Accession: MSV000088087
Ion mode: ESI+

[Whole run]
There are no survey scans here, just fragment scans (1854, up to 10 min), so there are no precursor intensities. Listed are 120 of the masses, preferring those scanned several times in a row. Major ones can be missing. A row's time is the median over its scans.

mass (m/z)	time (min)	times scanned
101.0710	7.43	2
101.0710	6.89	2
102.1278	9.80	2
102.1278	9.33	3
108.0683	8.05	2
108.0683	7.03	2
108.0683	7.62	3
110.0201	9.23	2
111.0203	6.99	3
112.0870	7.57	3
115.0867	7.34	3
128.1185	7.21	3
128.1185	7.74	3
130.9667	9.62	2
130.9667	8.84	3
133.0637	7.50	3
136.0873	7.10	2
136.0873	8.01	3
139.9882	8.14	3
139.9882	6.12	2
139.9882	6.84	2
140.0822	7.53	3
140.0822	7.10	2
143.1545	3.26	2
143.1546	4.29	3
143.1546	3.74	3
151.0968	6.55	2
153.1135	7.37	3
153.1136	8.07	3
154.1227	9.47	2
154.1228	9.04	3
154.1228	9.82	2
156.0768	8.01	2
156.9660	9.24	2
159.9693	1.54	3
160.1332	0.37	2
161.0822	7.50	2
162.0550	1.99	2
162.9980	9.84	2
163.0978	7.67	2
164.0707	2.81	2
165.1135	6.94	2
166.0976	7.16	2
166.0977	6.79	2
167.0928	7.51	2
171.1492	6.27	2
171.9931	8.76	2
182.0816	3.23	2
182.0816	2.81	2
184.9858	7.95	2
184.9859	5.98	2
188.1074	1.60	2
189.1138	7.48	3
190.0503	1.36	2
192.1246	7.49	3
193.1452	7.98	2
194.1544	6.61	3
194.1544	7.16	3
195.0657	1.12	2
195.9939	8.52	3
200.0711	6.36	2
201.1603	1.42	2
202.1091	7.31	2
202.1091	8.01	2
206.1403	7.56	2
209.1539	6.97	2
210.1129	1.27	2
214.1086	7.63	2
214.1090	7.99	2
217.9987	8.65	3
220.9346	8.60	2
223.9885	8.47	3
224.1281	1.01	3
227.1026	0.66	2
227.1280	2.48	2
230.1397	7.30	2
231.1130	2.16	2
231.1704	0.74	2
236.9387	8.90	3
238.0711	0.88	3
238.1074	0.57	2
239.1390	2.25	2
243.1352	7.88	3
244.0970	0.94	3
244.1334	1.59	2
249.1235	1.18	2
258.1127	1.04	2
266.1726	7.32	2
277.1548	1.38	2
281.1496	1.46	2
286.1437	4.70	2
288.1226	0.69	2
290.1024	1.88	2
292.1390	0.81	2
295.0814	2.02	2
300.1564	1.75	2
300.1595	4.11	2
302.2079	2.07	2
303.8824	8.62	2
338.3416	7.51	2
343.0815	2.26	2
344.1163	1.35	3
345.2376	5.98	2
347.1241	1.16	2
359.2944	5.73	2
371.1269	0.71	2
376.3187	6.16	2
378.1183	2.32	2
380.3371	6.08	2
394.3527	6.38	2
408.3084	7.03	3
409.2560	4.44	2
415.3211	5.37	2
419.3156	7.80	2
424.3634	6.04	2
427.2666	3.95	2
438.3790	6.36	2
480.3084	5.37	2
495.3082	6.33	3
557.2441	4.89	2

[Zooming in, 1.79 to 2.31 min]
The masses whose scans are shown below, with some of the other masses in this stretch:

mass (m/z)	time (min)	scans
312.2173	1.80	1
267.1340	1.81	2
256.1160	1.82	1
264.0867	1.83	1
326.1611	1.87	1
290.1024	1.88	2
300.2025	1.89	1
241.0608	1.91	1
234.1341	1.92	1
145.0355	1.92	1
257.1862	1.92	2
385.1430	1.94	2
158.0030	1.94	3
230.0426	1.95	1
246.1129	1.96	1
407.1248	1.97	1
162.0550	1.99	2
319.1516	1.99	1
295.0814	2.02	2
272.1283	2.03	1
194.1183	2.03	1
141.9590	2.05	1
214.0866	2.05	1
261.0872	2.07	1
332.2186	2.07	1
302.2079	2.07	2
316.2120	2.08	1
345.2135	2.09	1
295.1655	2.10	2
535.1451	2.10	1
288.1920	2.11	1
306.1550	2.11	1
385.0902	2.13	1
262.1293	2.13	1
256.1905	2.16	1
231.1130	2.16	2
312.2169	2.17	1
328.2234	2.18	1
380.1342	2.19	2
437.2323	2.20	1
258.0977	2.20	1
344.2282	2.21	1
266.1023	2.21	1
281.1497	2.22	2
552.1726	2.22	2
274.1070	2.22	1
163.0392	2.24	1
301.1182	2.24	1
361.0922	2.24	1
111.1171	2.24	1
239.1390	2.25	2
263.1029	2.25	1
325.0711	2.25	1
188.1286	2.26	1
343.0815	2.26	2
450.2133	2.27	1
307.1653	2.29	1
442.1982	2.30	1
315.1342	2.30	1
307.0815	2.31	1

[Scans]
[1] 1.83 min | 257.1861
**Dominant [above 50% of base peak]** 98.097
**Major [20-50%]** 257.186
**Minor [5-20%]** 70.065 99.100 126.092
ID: C13H25N2O3+; most likely C13H24N2O3 as [M+H]+. No structure assigned. (p = 0.97).
Peak assignments:
- 70.065 = C4H8N+
- 98.097 = C6H12N+
- 126.092 = C7H12NO+
- 257.186 = precursor

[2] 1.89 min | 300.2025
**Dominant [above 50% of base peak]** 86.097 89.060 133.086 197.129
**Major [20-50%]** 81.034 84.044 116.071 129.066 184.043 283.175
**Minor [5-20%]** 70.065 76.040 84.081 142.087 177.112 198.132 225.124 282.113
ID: Ion formula C12H30NO7+; adduct and structure open. (p = 1.00).
Peak assignments:
- 81.034 = C5H5O+
- 89.060 = C4H9O2+
- 133.086 = C6H13O3+
- 283.175 = C12H27O7+ loss of NH3

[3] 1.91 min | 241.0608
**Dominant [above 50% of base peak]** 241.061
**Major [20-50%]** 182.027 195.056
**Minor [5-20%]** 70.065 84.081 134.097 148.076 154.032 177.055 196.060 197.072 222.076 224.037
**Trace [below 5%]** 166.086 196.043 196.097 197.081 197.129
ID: Mass differences fit CO2 to 197.072, CH2O2 to 195.056. Fragments with one fitting formula: 70.065 C4H8N+. Possible markers: 70.065 (proline immonium). Formula: undetermined. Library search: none.

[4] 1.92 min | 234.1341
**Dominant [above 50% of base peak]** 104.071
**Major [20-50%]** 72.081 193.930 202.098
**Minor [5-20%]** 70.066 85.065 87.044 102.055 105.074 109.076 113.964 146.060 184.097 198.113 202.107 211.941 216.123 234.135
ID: C10H20NO5+; most likely C10H19NO5 as [M+H]+. No structure assigned. (p = 0.98).
Structure candidates for C10H19NO5 [M+H]+, most likely first:
- 17% Hopantenic acid, CC(C)(CO)C(O)C(=O)NCCCC(=O)O
- 8% Methyl pantothenate, COC(=O)CCNC(=O)C(O)C(C)(C)CO
- 4% CC(CNC(=O)C(O)C(C)(C)CO)C(=O)O
- 71% something else
Peak assignments:
- 70.066 = C4H8N+
- 72.081 = C4H10N+
- 85.065 = C5H9O+
- 87.044 = C4H7O2+
- 102.055 = C4H8NO2+
- 104.071 = C4H10NO2+
- 146.060 = C9H8NO+
- 184.097 = C9H14NO3+
- 198.113 = C10H16NO3+ loss of 2 H2O
- 202.107 = C9H16NO4+ loss of CH4O
- 216.123 = C10H18NO4+ loss of H2O
- 234.135 = precursor

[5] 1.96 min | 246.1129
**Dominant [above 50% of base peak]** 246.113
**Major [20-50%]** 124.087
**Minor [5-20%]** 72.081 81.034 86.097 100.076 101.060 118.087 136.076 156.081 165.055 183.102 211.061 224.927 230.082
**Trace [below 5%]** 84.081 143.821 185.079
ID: Best ion formula, uncertain: C14H16NO3+. May be an in-source fragment.

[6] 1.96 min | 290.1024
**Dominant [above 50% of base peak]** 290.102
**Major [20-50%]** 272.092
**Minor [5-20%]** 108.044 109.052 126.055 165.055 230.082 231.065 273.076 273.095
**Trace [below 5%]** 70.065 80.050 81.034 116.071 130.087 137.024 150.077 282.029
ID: Ion formula C15H16NO5+; adduct and structure open. (p = 0.97).
Peak assignments:
- 70.065 = C4H8N+
- 80.050 = C5H6N+
- 81.034 = C5H5O+
- 108.044 = C6H6NO+
- 109.052 = C6H7NO+•
- 116.071 = C5H10NO2+
- 126.055 = C6H8NO2+
- 137.024 = C7H5O3+
- 165.055 = C9H9O3+
- 230.082 = C13H12NO3+ loss of C2H4O2
- 231.065 = C13H11O4+ loss of C2H5NO
- 272.092 = C15H14NO4+ loss of H2O
- 273.076 = C15H13O5+ loss of NH3
- 290.102 = precursor

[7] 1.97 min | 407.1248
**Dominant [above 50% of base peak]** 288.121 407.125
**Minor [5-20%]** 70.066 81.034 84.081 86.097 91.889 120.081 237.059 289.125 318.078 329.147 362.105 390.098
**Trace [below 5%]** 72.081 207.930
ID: Best ion formula, uncertain: C17H24N2NaO6S+. This ion alone may not settle the call. (p = 0.71).
Peak assignments:
- 70.066 = C4H8N+
- 72.081 = C4H10N+
- 81.034 = C5H5O+
- 84.081 = C5H10N+
- 86.097 = C5H12N+
- 120.081 = C8H10N+
- 237.059 = C12H13O3S+
- 288.121 = C14H19NNaO4+
- 318.078 = C14H17NNaO4S+ loss of C3H7NO2
- 329.147 = C16H22N2NaO4+ loss of CH2O2S
- 362.105 = C16H21NNaO5S+ loss of CH3NO
- 390.098 = C17H21NNaO6S+ loss of NH3
- 407.125 = precursor

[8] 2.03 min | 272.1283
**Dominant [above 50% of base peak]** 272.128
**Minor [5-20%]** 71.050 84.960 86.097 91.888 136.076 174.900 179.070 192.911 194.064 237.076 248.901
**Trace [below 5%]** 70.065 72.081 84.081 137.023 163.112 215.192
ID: Best ion formula, uncertain: C16H18NO3+. (p = 0.78).
Peak assignments:
- 70.065 = C4H8N+
- 71.050 = C4H7O+
- 72.081 = C4H10N+
- 84.081 = C5H10N+
- 86.097 = C5H12N+
- 136.076 = C8H10NO+
- 137.023 = C7H5O3+
- 163.112 = C11H15O+
- 179.070 = C10H11O3+ loss of C6H7N
- 272.128 = precursor

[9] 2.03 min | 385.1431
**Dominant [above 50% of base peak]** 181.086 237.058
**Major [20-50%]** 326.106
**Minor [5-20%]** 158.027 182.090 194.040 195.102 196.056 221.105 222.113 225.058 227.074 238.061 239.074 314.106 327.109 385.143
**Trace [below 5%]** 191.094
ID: C17H25N2O6S+; most likely C17H24N2O6S as [M+H]+. No structure assigned. (p = 0.72).
Peak assignments:
- 158.027 = C6H8NO2S+
- 181.086 = C10H13O3+
- 194.040 = C10H10O2S+•
- 195.102 = C11H15O3+
- 222.113 = C12H16NO3+
- 225.058 = C11H13O3S+
- 227.074 = C11H15O3S+
- 237.058 = C12H13O3S+
- 239.074 = C12H15O3S+
- 314.106 = C14H20NO5S+ loss of C3H5NO
- 326.106 = C15H20NO5S+ loss of C2H5NO
- 385.143 = precursor

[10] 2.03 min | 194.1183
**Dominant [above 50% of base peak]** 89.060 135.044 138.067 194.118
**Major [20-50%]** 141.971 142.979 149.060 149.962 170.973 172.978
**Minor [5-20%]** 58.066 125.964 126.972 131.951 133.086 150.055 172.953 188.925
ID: Best ion formula, uncertain: C11H16NO2+. This scan alone may not settle the call.

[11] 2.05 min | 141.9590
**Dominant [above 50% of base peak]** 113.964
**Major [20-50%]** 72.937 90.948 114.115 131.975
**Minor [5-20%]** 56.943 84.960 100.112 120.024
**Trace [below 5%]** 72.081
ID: Likely inorganic or metal-containing ion. (p = 0.80)

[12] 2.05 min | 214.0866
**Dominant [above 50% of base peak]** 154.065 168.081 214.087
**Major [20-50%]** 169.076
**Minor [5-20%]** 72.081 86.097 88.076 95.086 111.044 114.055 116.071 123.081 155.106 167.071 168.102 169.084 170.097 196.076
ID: Best ion formula, uncertain: C13H12NO2+. (p = 0.55).
Peak assignments:
- 111.044 = C6H7O2+
- 114.055 = C5H8NO2+
- 154.065 = C11H8N+ loss of C2H4O2
- 168.081 = C12H10N+ loss of CH2O2
- 170.097 = C12H12N+ loss of CO2
- 196.076 = C13H10NO+ loss of H2O
- 214.087 = precursor

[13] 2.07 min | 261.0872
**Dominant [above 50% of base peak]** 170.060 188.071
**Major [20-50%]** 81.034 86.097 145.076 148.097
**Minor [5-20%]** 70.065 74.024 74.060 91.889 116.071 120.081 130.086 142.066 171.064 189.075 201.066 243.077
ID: [M+H]+ of C13H12N2O4; best candidate, uncertain: O=C(O)C1Cc2c([nH]c3ccccc23)C(C(=O)O)N1. (p = 0.51).
Structure candidates for C13H12N2O4 [M+H]+, most likely first:
- 51% O=C(O)C1Cc2c([nH]c3ccccc23)C(C(=O)O)N1
- 3% O=CC(=O)NC(Cc1c[nH]c2ccccc12)C(=O)O (in silico)
- 46% something else
Peak assignments:
- 70.065 = C4H8N+
- 74.024 = C2H4NO2+
- 74.060 = C3H8NO+
- 81.034 = C5H5O+
- 120.081 = C8H10N+
- 142.066 = C10H8N+
- 145.076 = C9H9N2+
- 170.060 = C11H8NO+ loss of C2H5NO3
- 188.071 = C11H10NO2+ loss of C2H3NO2
- 201.066 = C11H9N2O2+ loss of C2H4O2
- 243.077 = C13H11N2O3+ loss of H2O

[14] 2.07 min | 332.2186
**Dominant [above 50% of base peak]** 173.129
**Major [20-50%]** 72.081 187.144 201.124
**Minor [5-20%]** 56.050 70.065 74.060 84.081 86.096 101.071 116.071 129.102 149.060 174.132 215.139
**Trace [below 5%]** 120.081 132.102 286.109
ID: C15H30N3O5+; most likely C15H29N3O5 as [M+H]+. No structure assigned. (p = 0.95).
Structure candidates for C15H29N3O5 [M+H]+, most likely first:
- 19% Thr-Val-Ile, CCC(C)C(NC(=O)C(NC(=O)C(N)C(C)O)C(C)C)C(=O)O
- 17% Thr-Val-Leu, CC(C)CC(NC(=O)C(NC(=O)C(N)C(C)O)C(C)C)C(=O)O
- 64% something else
Peak assignments:
- 56.050 = C3H6N+
- 70.065 = C4H8N+
- 72.081 = C4H10N+
- 74.060 = C3H8NO+
- 84.081 = C5H10N+
- 86.096 = C5H12N+
- 101.071 = C4H9N2O+
- 116.071 = C5H10NO2+
- 120.081 = C8H10N+
- 129.102 = C6H13N2O+
- 132.102 = C6H14NO2+
- 149.060 = C9H9O2+
- 173.129 = C8H17N2O2+
- 187.144 = C9H19N2O2+
- 201.124 = C9H17N2O3+
- 215.139 = C10H19N2O3+

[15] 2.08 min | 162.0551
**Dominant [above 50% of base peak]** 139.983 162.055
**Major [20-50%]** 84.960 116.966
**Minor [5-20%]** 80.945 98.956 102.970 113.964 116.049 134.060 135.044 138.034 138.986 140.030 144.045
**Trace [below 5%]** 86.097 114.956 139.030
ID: Probably not a sample metabolite as such: magnesium adduct ion, MgC3H12N3OS+. (p = 0.56)

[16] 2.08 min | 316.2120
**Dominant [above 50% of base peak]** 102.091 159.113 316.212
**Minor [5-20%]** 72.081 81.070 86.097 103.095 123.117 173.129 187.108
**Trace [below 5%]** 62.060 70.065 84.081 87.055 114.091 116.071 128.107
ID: C16H30NO5+; most likely C16H29NO5 as [M+H]+. No structure assigned. This scan alone may not settle the call. (p = 0.85).
Structure candidates for C16H29NO5 [M+H]+, most likely first:
- 9% COC(=O)CCC(=O)OCCN1C(C)(C)CC(O)CC1(C)C
- 3% CC1(C)CC(OC(=O)CCCC(=O)O)CC(C)(C)N1CCO (in silico)
- 88% something else
Peak assignments:
- 62.060 = C2H8NO+
- 70.065 = C4H8N+
- 72.081 = C4H10N+
- 81.070 = C6H9+
- 84.081 = C5H10N+
- 86.097 = C5H12N+
- 102.091 = C5H12NO+
- 114.091 = C6H12NO+
- 116.071 = C5H10NO2+
- 123.117 = C9H15+
- 128.107 = C7H14NO+
- 316.212 = precursor

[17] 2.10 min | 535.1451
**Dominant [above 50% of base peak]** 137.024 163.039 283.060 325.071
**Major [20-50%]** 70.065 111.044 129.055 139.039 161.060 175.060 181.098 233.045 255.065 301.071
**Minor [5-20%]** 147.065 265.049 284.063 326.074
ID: Fragments with one fitting formula: 147.065 C6H11O4+, 139.039 C7H7O3+, 129.055 C6H9O3+, 111.044 C6H7O2+, 70.065 C4H8N+. Possible markers: 70.065 (proline immonium). Formula: undetermined. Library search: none.

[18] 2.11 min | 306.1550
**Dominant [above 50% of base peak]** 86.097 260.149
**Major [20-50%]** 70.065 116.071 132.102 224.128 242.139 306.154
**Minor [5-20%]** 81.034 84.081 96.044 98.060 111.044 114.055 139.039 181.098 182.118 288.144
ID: C13H24NO7+; most likely C13H23NO7 as [M+H]+. No structure assigned. (p = 0.79).
Structure candidates for C13H23NO7 [M+H]+, most likely first:
- 21% CCC(C)C(NC(=O)C1(O)CC(O)C(O)C(O)C1)C(=O)O
- 5% CC(C)CC(NC(=O)C1(O)CC(O)C(O)C(O)C1)C(=O)O (in silico)
- 74% something else
Peak assignments:
- 70.065 = C4H8N+
- 81.034 = C5H5O+
- 84.081 = C5H10N+
- 86.097 = C5H12N+
- 96.044 = C5H6NO+
- 98.060 = C5H8NO+
- 111.044 = C6H7O2+
- 114.055 = C5H8NO2+
- 116.071 = C5H10NO2+
- 132.102 = C6H14NO2+
- 139.039 = C7H7O3+
- 182.118 = C10H16NO2+
- 224.128 = C12H18NO3+
- 242.139 = C12H20NO4+ loss of CH2O2 + H2O
- 260.149 = C12H22NO5+ loss of CH2O2
- 288.144 = C13H22NO6+ loss of H2O
- 306.154 = precursor

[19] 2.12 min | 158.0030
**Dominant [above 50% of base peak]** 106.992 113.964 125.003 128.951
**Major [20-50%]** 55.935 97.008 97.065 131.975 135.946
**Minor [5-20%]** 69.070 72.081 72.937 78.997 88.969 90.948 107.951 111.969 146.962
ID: Probably not a sample metabolite as such: iron adduct ion, FeC5H10O2+. This scan alone may not settle the call. (p = 0.95)

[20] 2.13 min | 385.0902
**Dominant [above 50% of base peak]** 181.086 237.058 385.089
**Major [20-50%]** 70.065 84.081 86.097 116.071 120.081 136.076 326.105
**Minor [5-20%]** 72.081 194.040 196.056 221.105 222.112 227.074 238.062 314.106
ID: Fragments with one fitting formula: 136.076 C8H10NO+, 120.081 C8H10N+, 116.071 C5H10NO2+, 86.097 C5H12N+, 84.081 C5H10N+, 72.081 C4H10N+, 70.065 C4H8N+. Possible markers: 136.076 (tyrosine immonium), 120.081 (phenylalanine immonium), 86.097 (leucine or isoleucine immonium). Formula: undetermined. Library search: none.

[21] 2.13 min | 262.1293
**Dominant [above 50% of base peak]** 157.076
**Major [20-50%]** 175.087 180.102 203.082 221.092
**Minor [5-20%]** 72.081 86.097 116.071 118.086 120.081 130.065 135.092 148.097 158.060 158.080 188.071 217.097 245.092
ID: Best ion formula, uncertain: C11H20NO6+. This scan alone may not settle the call. Some main peaks are unassigned, so the spectrum may be mixed.

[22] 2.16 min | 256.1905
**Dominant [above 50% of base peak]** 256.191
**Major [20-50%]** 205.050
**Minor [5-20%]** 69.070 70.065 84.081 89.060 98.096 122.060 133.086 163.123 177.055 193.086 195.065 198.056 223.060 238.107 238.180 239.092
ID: Ion formula C14H26NO3+; adduct and structure open. This scan alone may not settle the call.

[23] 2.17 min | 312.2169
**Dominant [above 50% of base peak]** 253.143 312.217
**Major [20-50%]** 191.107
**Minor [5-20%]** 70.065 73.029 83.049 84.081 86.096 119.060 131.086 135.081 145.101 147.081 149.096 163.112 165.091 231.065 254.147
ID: C17H30NO4+; most likely C17H30NO4 as [M]+. No structure assigned. (p = 0.92).
Structure candidates for C17H30NO4 [M]+, most likely first:
- 11% C[N+](C)(C)CCOC(=O)CC1CCC(=O)C1CC=CCCO (in silico)
- 89% something else
Peak assignments:
- 70.065 = C4H8N+
- 73.029 = C3H5O2+
- 83.049 = C5H7O+
- 84.081 = C5H10N+
- 86.096 = C5H12N+
- 131.086 = C10H11+
- 135.081 = C9H11O+
- 145.101 = C11H13+
- 147.081 = C10H11O+
- 149.096 = C10H13O+
- 163.112 = C11H15O+
- 165.091 = C10H13O2+
- 253.143 = C14H21O4+ loss of C3H9N
- 312.217 = precursor

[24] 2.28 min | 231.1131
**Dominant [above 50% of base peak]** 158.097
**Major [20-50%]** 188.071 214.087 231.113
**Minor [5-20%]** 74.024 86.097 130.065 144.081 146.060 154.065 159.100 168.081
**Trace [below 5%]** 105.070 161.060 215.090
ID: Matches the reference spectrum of Tetrahydroharman-3-carboxylic acid. Formula C13H14N2O2, ion [M+H]+, structure CC1NC(C(=O)O)Cc2c1[nH]c1ccccc21.
Peak assignments:
- 74.024 = C2H4NO2+
- 130.065 = C9H8N+ indolylmethyl (quinolinium)
- 144.081 = C10H10N+ loss of C3H5NO2
- 146.060 = C9H8NO+ loss of C4H7NO
- 154.065 = C11H8N+ loss of C2H7NO2
- 158.097 = C11H12N+ loss of C2H3NO2
- 168.081 = C12H10N+ loss of CH5NO2
- 188.071 = C11H10NO2+ loss of C2H5N
- 214.087 = C13H12NO2+ loss of NH3
- 231.113 = precursor

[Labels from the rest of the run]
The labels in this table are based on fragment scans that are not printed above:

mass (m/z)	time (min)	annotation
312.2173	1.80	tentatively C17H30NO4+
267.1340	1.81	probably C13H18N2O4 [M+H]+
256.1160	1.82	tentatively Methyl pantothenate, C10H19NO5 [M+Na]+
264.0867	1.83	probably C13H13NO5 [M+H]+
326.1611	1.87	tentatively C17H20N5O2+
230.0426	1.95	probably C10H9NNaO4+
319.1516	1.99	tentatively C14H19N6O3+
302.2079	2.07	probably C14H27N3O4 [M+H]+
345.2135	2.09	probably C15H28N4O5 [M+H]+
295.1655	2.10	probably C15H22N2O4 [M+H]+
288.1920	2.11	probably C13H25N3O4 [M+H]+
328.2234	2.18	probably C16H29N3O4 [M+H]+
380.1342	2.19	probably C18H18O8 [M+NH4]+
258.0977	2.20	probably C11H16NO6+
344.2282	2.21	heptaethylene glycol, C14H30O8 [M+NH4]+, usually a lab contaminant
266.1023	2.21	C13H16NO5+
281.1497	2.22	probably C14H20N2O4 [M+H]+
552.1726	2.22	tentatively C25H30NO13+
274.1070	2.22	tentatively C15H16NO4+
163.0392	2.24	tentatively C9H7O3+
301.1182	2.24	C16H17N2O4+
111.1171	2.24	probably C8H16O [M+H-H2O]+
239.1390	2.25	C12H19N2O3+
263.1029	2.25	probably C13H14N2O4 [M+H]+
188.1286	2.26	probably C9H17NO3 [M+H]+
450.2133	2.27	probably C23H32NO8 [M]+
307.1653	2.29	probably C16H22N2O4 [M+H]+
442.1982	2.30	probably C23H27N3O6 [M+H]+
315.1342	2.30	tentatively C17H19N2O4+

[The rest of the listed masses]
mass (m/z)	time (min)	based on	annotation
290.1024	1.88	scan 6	C15H16NO5+
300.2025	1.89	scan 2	C12H30NO7+
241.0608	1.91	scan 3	not assigned
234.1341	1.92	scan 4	probably C10H19NO5 [M+H]+
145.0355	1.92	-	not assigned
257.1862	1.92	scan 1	probably C13H24N2O3 [M+H]+
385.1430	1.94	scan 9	probably C17H24N2O6S [M+H]+
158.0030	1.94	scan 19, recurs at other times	probably an iron adduct ion (perhaps background, or a peak's tail)
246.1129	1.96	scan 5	tentatively C14H16NO3+
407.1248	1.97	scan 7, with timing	probably [M+Na]+ of the molecule that gives 385.1430 (C17H24N2O6S)
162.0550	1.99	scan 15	probably a magnesium adduct ion
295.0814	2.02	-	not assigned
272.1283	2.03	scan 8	tentatively C16H18NO3+
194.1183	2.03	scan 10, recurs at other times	tentatively C11H16NO2+ (perhaps background, or a peak's tail)
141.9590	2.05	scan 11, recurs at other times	probably an inorganic or metal-containing ion (perhaps background, or a peak's tail)
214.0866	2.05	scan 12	tentatively C13H12NO2+
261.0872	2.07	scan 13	tentatively O=C(O)C1Cc2c([nH]c3ccccc23)C(C(=O)O)N1, C13H12N2O4 [M+H]+
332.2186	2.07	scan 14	probably C15H29N3O5 [M+H]+
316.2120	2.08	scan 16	probably C16H29NO5 [M+H]+
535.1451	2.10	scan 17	not assigned
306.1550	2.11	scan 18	probably C13H23NO7 [M+H]+
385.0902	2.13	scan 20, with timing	probably [M+Na]+ of the molecule that gives 380.1342 (C18H18O8)
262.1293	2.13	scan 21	tentatively C11H20NO6+ (the spectrum may be mixed)
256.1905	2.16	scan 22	probably C14H26NO3+
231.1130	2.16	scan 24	putatively Tetrahydroharman-3-carboxylic acid, C13H14N2O2 [M+H]+
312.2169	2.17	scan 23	probably C17H30NO4 [M]+
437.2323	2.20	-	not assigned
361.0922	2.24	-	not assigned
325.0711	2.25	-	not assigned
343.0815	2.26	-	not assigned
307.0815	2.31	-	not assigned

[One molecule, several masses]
- At 1.94 min, 2 masses probably come from one molecule, C17H24N2O6S: 385.1430 [M+H]+ and 407.1248 [M+Na]+.
- At 2.19 min, 2 masses probably come from one molecule, C18H18O8: 380.1342 [M+NH4]+ and 385.0902 [M+Na]+.